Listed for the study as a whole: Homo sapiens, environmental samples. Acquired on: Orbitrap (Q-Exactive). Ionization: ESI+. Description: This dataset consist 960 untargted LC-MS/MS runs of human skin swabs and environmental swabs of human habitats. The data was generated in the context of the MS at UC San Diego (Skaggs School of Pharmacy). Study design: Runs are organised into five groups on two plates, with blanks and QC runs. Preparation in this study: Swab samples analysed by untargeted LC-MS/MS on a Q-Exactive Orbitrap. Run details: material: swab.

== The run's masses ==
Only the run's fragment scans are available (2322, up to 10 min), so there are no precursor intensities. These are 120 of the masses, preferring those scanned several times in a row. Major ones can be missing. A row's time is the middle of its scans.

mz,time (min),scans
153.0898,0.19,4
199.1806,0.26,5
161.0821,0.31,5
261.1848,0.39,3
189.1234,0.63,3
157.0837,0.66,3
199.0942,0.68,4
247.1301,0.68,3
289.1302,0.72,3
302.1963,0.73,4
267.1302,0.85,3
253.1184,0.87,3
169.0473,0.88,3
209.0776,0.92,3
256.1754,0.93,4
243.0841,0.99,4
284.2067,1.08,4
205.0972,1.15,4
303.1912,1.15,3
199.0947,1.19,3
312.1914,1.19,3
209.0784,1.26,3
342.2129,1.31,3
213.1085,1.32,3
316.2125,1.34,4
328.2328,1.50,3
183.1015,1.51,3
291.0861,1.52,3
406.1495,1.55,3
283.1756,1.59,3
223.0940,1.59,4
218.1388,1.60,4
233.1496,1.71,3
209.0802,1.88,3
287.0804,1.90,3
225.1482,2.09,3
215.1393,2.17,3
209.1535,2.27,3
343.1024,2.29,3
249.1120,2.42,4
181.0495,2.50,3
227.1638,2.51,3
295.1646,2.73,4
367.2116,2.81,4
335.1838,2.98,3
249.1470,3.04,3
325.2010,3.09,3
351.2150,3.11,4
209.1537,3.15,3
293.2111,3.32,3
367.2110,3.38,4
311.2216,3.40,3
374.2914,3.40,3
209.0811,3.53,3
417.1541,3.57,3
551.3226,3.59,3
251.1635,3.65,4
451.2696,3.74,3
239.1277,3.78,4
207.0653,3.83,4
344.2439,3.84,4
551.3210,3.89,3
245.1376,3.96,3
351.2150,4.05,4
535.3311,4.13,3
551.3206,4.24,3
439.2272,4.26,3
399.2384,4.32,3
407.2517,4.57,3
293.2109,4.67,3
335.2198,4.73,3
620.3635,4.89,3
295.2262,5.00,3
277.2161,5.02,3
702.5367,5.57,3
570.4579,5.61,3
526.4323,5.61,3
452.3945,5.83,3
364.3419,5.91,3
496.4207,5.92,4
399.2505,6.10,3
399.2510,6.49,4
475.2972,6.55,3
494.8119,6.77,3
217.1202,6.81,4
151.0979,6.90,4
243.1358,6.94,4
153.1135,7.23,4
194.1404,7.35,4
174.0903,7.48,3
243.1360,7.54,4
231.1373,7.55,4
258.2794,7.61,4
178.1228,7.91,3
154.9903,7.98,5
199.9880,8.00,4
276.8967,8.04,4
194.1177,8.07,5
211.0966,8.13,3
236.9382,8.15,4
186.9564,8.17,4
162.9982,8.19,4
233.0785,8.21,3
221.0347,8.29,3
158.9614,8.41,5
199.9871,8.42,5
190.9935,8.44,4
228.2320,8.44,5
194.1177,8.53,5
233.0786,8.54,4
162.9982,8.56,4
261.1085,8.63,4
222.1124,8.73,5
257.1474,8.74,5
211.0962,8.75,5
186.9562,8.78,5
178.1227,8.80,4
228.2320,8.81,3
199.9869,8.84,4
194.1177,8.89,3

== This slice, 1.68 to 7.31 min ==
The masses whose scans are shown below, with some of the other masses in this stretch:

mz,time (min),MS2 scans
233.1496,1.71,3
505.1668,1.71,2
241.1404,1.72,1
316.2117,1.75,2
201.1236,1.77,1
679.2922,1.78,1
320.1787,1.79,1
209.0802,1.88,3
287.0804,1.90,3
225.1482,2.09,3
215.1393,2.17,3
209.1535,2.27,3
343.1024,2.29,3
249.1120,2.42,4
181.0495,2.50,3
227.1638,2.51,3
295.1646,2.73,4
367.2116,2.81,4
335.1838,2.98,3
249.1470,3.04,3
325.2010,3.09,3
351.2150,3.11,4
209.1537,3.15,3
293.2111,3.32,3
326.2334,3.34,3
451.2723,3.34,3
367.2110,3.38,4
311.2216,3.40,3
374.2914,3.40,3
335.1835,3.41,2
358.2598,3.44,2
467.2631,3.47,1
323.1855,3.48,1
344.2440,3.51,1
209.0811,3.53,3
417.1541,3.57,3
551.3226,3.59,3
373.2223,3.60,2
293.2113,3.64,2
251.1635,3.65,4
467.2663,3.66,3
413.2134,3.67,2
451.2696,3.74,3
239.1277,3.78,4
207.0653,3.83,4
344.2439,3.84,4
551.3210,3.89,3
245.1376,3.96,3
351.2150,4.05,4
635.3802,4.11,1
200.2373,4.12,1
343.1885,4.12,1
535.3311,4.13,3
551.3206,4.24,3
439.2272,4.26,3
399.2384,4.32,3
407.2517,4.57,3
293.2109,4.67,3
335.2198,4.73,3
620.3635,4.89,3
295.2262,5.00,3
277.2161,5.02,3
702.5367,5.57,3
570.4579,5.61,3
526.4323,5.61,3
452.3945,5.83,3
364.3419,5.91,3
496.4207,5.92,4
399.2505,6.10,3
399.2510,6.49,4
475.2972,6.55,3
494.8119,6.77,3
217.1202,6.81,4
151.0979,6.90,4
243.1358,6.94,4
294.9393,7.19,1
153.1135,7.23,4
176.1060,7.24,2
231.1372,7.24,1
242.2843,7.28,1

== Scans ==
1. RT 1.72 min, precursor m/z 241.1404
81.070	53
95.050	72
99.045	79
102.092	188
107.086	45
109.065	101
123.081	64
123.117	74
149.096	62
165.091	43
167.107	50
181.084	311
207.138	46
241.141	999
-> Best ion formula, uncertain: C11H22NaO4+. A better scan would help confirm this.
Fragment ions: 81.070 = C6H9+; 95.050 = C6H7O+; 99.045 = C5H7O2+; 107.086 = C8H11+; 109.065 = C7H9O+; 123.117 = C9H15+; 149.096 = C10H13O+; 167.107 = C10H15O2+; 181.084 = C8H14NaO3+ (loss of C3H8O); 241.141 = C11H22NaO4+ (precursor)

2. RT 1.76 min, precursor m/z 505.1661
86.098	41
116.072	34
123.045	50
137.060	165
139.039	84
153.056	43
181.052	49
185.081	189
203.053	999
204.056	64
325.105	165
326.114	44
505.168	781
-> Tentatively Hovetrichoside A, COc1cc(C(CO)C(OC2OC(CO)C(O)C(O)C2O)c2ccc(O)c(OC)c2)ccc1O or a related isomer (C23H30O11, [M+Na]+). Likely class: Stilbenes.
Fragment ions: 137.060 = C8H9O2+; 139.039 = C7H7O3+; 185.081 = C9H13O4+; 203.053 = C6H12NaO6+; 325.105 = C17H18NaO5+; 505.168 = C23H30NaO11+ (precursor)

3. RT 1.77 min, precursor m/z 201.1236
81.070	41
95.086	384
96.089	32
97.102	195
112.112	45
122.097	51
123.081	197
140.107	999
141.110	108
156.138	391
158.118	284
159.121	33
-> Best ion formula, uncertain: C9H17N2O3+. A better scan would help confirm this.
Fragment ions: 81.070 = C6H9+; 95.086 = C7H11+; 97.102 = C7H13+; 112.112 = C7H14N+ (loss of C2H3NO3); 122.097 = C8H12N+ (loss of CH5NO3); 140.107 = C8H14NO+ (loss of CH3NO2); 158.118 = C8H16NO2+ (loss of HNCO)

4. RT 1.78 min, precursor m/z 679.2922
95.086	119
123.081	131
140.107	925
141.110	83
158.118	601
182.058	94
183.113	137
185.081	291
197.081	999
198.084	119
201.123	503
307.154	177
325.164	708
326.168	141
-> Small ions: 158.118 C8H16NO2+, 140.107 C8H14NO+, 95.086 C7H11+. Tentative formulas, best first: C29H47N2O16+, score 0.33. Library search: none.

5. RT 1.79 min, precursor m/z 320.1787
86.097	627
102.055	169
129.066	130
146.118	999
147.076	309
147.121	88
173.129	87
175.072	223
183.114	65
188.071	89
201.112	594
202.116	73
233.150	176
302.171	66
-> Small ions: 146.118 C7H16NO2+, 102.055 C4H8NO2+, 86.097 C5H12N+. No formula scored well. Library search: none.

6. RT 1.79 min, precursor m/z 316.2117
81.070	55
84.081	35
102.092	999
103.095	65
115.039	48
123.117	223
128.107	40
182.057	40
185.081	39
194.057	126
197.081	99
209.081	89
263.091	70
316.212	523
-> Tentatively COC(=O)CCC(=O)OCCN1C(C)(C)CC(O)CC1(C)C or a related isomer (C16H29NO5, [M+H]+). A better scan would help confirm this.
Candidates for C16H29NO5 [M+H]+, with the chance of each: COC(=O)CCC(=O)OCCN1C(C)(C)CC(O)CC1(C)C: 29%; C=C(CC(=O)OC)OOCCN1C(C)(C)CC(O)CC1(C)C: 6%; COC(=O)CCC(=O)OCCN1C(C)(C)CCC(O)C1(C)C: 4%; COC(=O)CCC(=O)OC1CC(C)(C)N(CCO)C(C)(C)C1 (in silico): 3%; other: 58%
Fragment ions: 81.070 = C6H9+; 102.092 = C5H12NO+; 115.039 = C5H7O3+; 123.117 = C9H15+; 316.212 = C16H30NO5+ (precursor)

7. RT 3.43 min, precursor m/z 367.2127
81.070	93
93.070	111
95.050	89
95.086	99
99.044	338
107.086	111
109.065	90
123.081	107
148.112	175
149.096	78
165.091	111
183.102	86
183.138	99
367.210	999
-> Best ion formula, uncertain: C20H31O6+.
Fragment ions: 81.070 = C6H9+; 93.070 = C7H9+; 95.050 = C6H7O+; 95.086 = C7H11+; 99.044 = C5H7O2+; 107.086 = C8H11+; 109.065 = C7H9O+; 149.096 = C10H13O+; 165.091 = C10H13O2+; 183.102 = C10H15O3+; 183.138 = C11H19O2+; 367.210 = C20H31O6+ (precursor)

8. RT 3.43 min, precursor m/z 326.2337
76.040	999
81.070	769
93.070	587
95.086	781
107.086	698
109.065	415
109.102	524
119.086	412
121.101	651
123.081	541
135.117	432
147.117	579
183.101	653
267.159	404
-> Best ion formula, uncertain: C18H32NO4+. A better scan would help confirm this.
Fragment ions: 76.040 = C2H6NO2+; 81.070 = C6H9+; 93.070 = C7H9+; 95.086 = C7H11+; 107.086 = C8H11+; 109.065 = C7H9O+; 109.102 = C8H13+; 119.086 = C9H11+; 121.101 = C9H13+; 135.117 = C10H15+; 147.117 = C11H15+; 183.101 = C10H15O3+; 267.159 = C15H23O4+ (loss of C3H9N)

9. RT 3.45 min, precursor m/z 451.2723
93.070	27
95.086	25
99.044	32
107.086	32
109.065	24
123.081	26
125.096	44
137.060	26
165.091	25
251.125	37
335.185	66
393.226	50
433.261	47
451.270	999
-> Small ions: 109.065 C7H9O+, 107.086 C8H11+, 99.044 C5H7O2+, 95.086 C7H11+, 93.070 C7H9+. No formula scored well. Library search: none.

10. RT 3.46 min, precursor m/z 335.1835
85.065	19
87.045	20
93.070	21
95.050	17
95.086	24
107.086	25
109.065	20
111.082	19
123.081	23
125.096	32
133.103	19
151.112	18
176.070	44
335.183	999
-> Ion C17H28NaO5+, likely [M+Na]+ of C17H28O5; structure open. A better scan would help confirm this.
Fragment ions: 85.065 = C5H9O+; 87.045 = C4H7O2+; 93.070 = C7H9+; 95.050 = C6H7O+; 95.086 = C7H11+; 107.086 = C8H11+; 109.065 = C7H9O+; 151.112 = C10H15O+; 335.183 = C17H28NaO5+ (precursor)

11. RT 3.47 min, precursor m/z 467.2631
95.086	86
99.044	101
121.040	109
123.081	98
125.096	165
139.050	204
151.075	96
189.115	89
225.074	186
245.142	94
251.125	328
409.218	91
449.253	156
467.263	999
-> Ion C23H40NaO8+, likely [M+Na]+ of C23H40O8; structure open. A better scan would help confirm this.
Fragment ions: 95.086 = C7H11+; 99.044 = C5H7O2+; 151.075 = C9H11O2+; 225.074 = C9H14NaO5+; 251.125 = C12H20NaO4+; 449.253 = C23H38NaO7+ (loss of H2O); 467.263 = C23H40NaO8+ (precursor)

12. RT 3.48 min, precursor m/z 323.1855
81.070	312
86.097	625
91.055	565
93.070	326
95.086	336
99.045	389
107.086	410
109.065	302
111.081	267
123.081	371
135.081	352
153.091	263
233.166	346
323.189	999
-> Small ions: 135.081 C9H11O+, 111.081 C7H11O+, 109.065 C7H9O+, 107.086 C8H11+, 99.045 C5H7O2+, 95.086 C7H11+, 93.070 C7H9+, 91.055 C7H7+, 86.097 C5H12N+, 81.070 C6H9+. No formula scored well. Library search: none.

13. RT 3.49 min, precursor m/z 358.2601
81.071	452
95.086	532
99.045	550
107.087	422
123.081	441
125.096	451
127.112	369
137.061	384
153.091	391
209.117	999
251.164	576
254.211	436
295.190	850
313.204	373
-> Best ion formula, uncertain: C19H36NO5+.
Fragment ions: 81.071 = C6H9+; 95.086 = C7H11+; 99.045 = C5H7O2+; 127.112 = C8H15O+; 153.091 = C9H13O2+; 254.211 = C15H28NO2+; 295.190 = C17H27O4+

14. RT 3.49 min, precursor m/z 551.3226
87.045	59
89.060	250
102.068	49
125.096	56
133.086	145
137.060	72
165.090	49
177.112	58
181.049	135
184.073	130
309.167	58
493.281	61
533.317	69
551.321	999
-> Small ions: 133.086 C6H13O3+, 89.060 C4H9O2+, 87.045 C4H7O2+. No formula scored well. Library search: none.

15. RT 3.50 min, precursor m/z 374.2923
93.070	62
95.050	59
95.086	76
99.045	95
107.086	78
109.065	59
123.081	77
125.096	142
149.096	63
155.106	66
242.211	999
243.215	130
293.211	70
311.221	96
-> Small ions: 149.096 C10H13O+, 109.065 C7H9O+, 107.086 C8H11+, 99.045 C5H7O2+, 95.086 C7H11+, 95.050 C6H7O+, 93.070 C7H9+. No formula scored well. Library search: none.

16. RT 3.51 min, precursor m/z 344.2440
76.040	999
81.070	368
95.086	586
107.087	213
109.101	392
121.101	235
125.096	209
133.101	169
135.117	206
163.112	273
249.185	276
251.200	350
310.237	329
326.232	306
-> Ion C18H34NO5+, likely [M+H]+ of C18H33NO5; structure open. A better scan would help confirm this.
Fragment ions: 76.040 = C2H6NO2+; 81.070 = C6H9+; 95.086 = C7H11+; 109.101 = C8H13+; 121.101 = C9H13+; 133.101 = C10H13+; 135.117 = C10H15+; 163.112 = C11H15O+; 249.185 = C16H25O2+; 251.200 = C16H27O2+ (loss of C2H7NO3); 326.232 = C18H32NO4+ (loss of H2O)

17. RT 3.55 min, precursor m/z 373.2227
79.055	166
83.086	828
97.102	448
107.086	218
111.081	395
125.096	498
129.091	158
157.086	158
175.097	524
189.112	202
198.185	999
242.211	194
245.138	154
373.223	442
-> Best ion formula, uncertain: C19H33O7+. A better scan would help confirm this.
Fragment ions: 79.055 = C6H7+; 83.086 = C6H11+; 97.102 = C7H13+; 107.086 = C8H11+; 111.081 = C7H11O+; 129.091 = C7H13O2+; 157.086 = C8H13O3+; 175.097 = C8H15O4+; 189.112 = C9H17O4+; 245.138 = C12H21O5+; 373.223 = C19H33O7+ (precursor)

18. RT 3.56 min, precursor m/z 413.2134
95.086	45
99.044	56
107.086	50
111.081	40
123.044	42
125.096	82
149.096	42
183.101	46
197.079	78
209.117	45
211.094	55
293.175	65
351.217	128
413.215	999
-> Ion C19H34NaO8+, likely [M+Na]+ of C19H34O8; structure open. Another ion of the same compound would help confirm this.
Fragment ions: 95.086 = C7H11+; 99.044 = C5H7O2+; 107.086 = C8H11+; 111.081 = C7H11O+; 123.044 = C7H7O2+; 149.096 = C10H13O+; 183.101 = C10H15O3+; 197.079 = C8H14NaO4+; 209.117 = C12H17O3+; 211.094 = C9H16NaO4+; 293.175 = C17H25O4+; 413.215 = C19H34NaO8+ (precursor)

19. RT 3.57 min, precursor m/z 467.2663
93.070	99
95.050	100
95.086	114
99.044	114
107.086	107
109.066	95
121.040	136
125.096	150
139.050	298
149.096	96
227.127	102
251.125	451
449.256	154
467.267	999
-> Losses from the precursor: H2O to 449.256. Small ions: 139.050 C6H7N2O2+, 107.086 C8H11+, 99.044 C5H7O2+, 95.086 C7H11+, 95.050 C6H7O+, 93.070 C7H9+. No formula scored well. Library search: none.

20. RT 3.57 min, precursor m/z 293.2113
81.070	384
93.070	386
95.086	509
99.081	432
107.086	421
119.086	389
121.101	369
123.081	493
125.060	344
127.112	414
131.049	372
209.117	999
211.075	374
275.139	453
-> Ion C18H29O3+, likely [M+H]+ of C18H28O3; structure open.
Fragment ions: 81.070 = C6H9+; 93.070 = C7H9+; 95.086 = C7H11+; 99.081 = C6H11O+; 107.086 = C8H11+; 119.086 = C9H11+; 121.101 = C9H13+; 125.060 = C7H9O2+; 127.112 = C8H15O+; 131.049 = C9H7O+; 209.117 = C12H17O3+ (loss of C6H12)

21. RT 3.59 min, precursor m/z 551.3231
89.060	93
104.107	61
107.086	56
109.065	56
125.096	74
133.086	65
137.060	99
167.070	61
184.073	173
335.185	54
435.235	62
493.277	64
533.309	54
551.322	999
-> Small ions: 109.065 C7H9O+, 107.086 C8H11+, 104.107 C5H14NO+, 89.060 C4H9O2+. No formula scored well. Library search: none.

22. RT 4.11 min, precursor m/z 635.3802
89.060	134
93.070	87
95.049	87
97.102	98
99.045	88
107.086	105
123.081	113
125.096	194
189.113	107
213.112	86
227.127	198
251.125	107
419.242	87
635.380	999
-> Best ion formula, uncertain: C35H55O10+. A better scan would help confirm this.
Fragment ions: 93.070 = C7H9+; 95.049 = C6H7O+; 97.102 = C7H13+; 99.045 = C5H7O2+; 107.086 = C8H11+; 189.113 = C9H17O4+; 213.112 = C11H17O4+; 227.127 = C12H19O4+; 419.242 = C24H35O6+; 635.380 = C35H55O10+ (precursor)

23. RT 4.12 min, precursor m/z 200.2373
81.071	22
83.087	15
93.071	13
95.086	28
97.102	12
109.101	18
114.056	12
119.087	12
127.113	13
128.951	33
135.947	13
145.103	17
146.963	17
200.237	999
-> Best ion formula, uncertain: C13H30N+. Possibly formed in the source.

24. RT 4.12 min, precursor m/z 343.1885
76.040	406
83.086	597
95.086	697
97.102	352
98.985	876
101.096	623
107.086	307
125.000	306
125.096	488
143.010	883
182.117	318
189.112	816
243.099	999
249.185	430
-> Best ion formula, uncertain: C21H27O4+.
Fragment ions: 83.086 = C6H11+; 95.086 = C7H11+; 97.102 = C7H13+; 101.096 = C6H13O+; 107.086 = C8H11+; 189.112 = C9H17O4+

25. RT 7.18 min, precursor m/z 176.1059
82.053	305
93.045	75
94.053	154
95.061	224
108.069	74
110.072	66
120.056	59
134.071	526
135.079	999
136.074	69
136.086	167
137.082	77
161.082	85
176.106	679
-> Small ions: 137.082 C6H9N4+, 134.071 C7H8N3+, 120.056 C6H6N3+, 110.072 C5H8N3+. No formula scored well. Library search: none.

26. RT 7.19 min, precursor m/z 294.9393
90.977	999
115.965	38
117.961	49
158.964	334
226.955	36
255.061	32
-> Likely salt cluster ion.

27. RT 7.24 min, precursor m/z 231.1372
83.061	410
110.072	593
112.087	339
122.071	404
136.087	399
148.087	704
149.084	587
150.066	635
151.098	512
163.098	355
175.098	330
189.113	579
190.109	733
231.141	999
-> Small ions: 151.098 C7H11N4+, 148.087 C8H10N3+, 136.087 C7H10N3+, 122.071 C6H8N3+, 112.087 C5H10N3+, 110.072 C5H8N3+, 83.061 C4H7N2+. No formula scored well. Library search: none.

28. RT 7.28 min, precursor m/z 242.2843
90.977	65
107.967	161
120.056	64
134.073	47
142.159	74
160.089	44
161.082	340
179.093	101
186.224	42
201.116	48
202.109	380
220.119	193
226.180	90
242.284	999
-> Best ion formula, uncertain: C16H36N+. Some main peaks are unassigned, so the spectrum may be mixed.

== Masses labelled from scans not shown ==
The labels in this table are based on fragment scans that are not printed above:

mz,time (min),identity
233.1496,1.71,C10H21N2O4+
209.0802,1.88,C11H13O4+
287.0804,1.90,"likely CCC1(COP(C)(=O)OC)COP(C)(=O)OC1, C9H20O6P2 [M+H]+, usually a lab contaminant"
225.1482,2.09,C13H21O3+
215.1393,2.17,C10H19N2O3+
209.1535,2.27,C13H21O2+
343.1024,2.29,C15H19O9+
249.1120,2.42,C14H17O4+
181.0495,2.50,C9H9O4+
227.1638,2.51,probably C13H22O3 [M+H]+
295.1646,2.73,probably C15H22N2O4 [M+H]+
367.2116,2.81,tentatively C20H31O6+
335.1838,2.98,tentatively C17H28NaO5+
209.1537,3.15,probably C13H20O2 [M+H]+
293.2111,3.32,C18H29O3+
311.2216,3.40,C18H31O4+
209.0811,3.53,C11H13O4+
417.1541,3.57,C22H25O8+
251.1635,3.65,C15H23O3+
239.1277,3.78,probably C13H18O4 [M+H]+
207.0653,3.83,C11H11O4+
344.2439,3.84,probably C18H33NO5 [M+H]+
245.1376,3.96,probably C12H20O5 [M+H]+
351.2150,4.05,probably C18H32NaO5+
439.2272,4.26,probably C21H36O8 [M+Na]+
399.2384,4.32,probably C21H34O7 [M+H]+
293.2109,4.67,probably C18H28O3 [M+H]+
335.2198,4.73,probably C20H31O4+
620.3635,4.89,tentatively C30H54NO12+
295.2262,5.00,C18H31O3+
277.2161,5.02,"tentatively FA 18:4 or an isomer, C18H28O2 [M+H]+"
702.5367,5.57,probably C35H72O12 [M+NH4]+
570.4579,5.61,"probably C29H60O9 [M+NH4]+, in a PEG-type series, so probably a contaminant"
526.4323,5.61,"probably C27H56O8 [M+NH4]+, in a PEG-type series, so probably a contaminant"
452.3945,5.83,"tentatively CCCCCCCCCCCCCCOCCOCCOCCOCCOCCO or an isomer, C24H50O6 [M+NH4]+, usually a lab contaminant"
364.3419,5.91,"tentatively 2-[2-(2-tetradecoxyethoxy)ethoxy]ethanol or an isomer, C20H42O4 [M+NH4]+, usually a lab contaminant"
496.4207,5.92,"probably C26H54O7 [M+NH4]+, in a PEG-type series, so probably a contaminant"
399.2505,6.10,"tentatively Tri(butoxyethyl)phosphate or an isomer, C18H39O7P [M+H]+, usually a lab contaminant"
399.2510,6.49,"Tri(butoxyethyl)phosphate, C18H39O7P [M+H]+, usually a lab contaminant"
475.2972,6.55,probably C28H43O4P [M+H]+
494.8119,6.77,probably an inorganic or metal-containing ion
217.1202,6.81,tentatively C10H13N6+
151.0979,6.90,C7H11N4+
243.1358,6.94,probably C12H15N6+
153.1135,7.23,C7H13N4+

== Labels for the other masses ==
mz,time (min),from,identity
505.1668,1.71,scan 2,"tentatively Hovetrichoside A or an isomer, C23H30O11 [M+Na]+"
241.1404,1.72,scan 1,tentatively C11H22NaO4+
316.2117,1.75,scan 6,"tentatively COC(=O)CCC(=O)OCCN1C(C)(C)CC(O)CC1(C)C or an isomer, C16H29NO5 [M+H]+, usually a lab contaminant"
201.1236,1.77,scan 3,tentatively C9H17N2O3+
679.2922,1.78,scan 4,no label
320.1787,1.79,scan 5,no label
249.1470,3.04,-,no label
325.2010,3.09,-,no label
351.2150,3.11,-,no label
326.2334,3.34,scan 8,tentatively C18H32NO4+
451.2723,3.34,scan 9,no label
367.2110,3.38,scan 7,tentatively C20H31O6+
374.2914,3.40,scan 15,no label
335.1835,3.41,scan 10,probably C17H28O5 [M+Na]+
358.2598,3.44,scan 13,tentatively C19H36NO5+
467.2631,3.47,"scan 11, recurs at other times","probably C23H40O8 [M+Na]+ (perhaps background, or a peak's tail)"
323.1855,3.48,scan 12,no label
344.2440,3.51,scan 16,probably C18H33NO5 [M+H]+
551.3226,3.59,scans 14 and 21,no label
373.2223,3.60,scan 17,tentatively C19H33O7+
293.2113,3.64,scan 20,probably C18H28O3 [M+H]+
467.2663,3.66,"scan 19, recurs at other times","no label (perhaps background, or a peak's tail)"
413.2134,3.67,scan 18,probably C19H34O8 [M+Na]+
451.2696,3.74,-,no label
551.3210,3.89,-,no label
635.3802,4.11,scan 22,tentatively C35H55O10+
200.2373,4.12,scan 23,tentatively C13H30N+
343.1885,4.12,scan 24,tentatively C21H27O4+
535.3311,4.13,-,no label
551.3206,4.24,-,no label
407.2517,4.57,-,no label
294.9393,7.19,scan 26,probably a salt cluster ion
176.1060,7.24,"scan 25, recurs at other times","no label (perhaps background, or a peak's tail)"
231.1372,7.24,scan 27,no label
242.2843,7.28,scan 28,tentatively C16H36N+ (the spectrum may be mixed)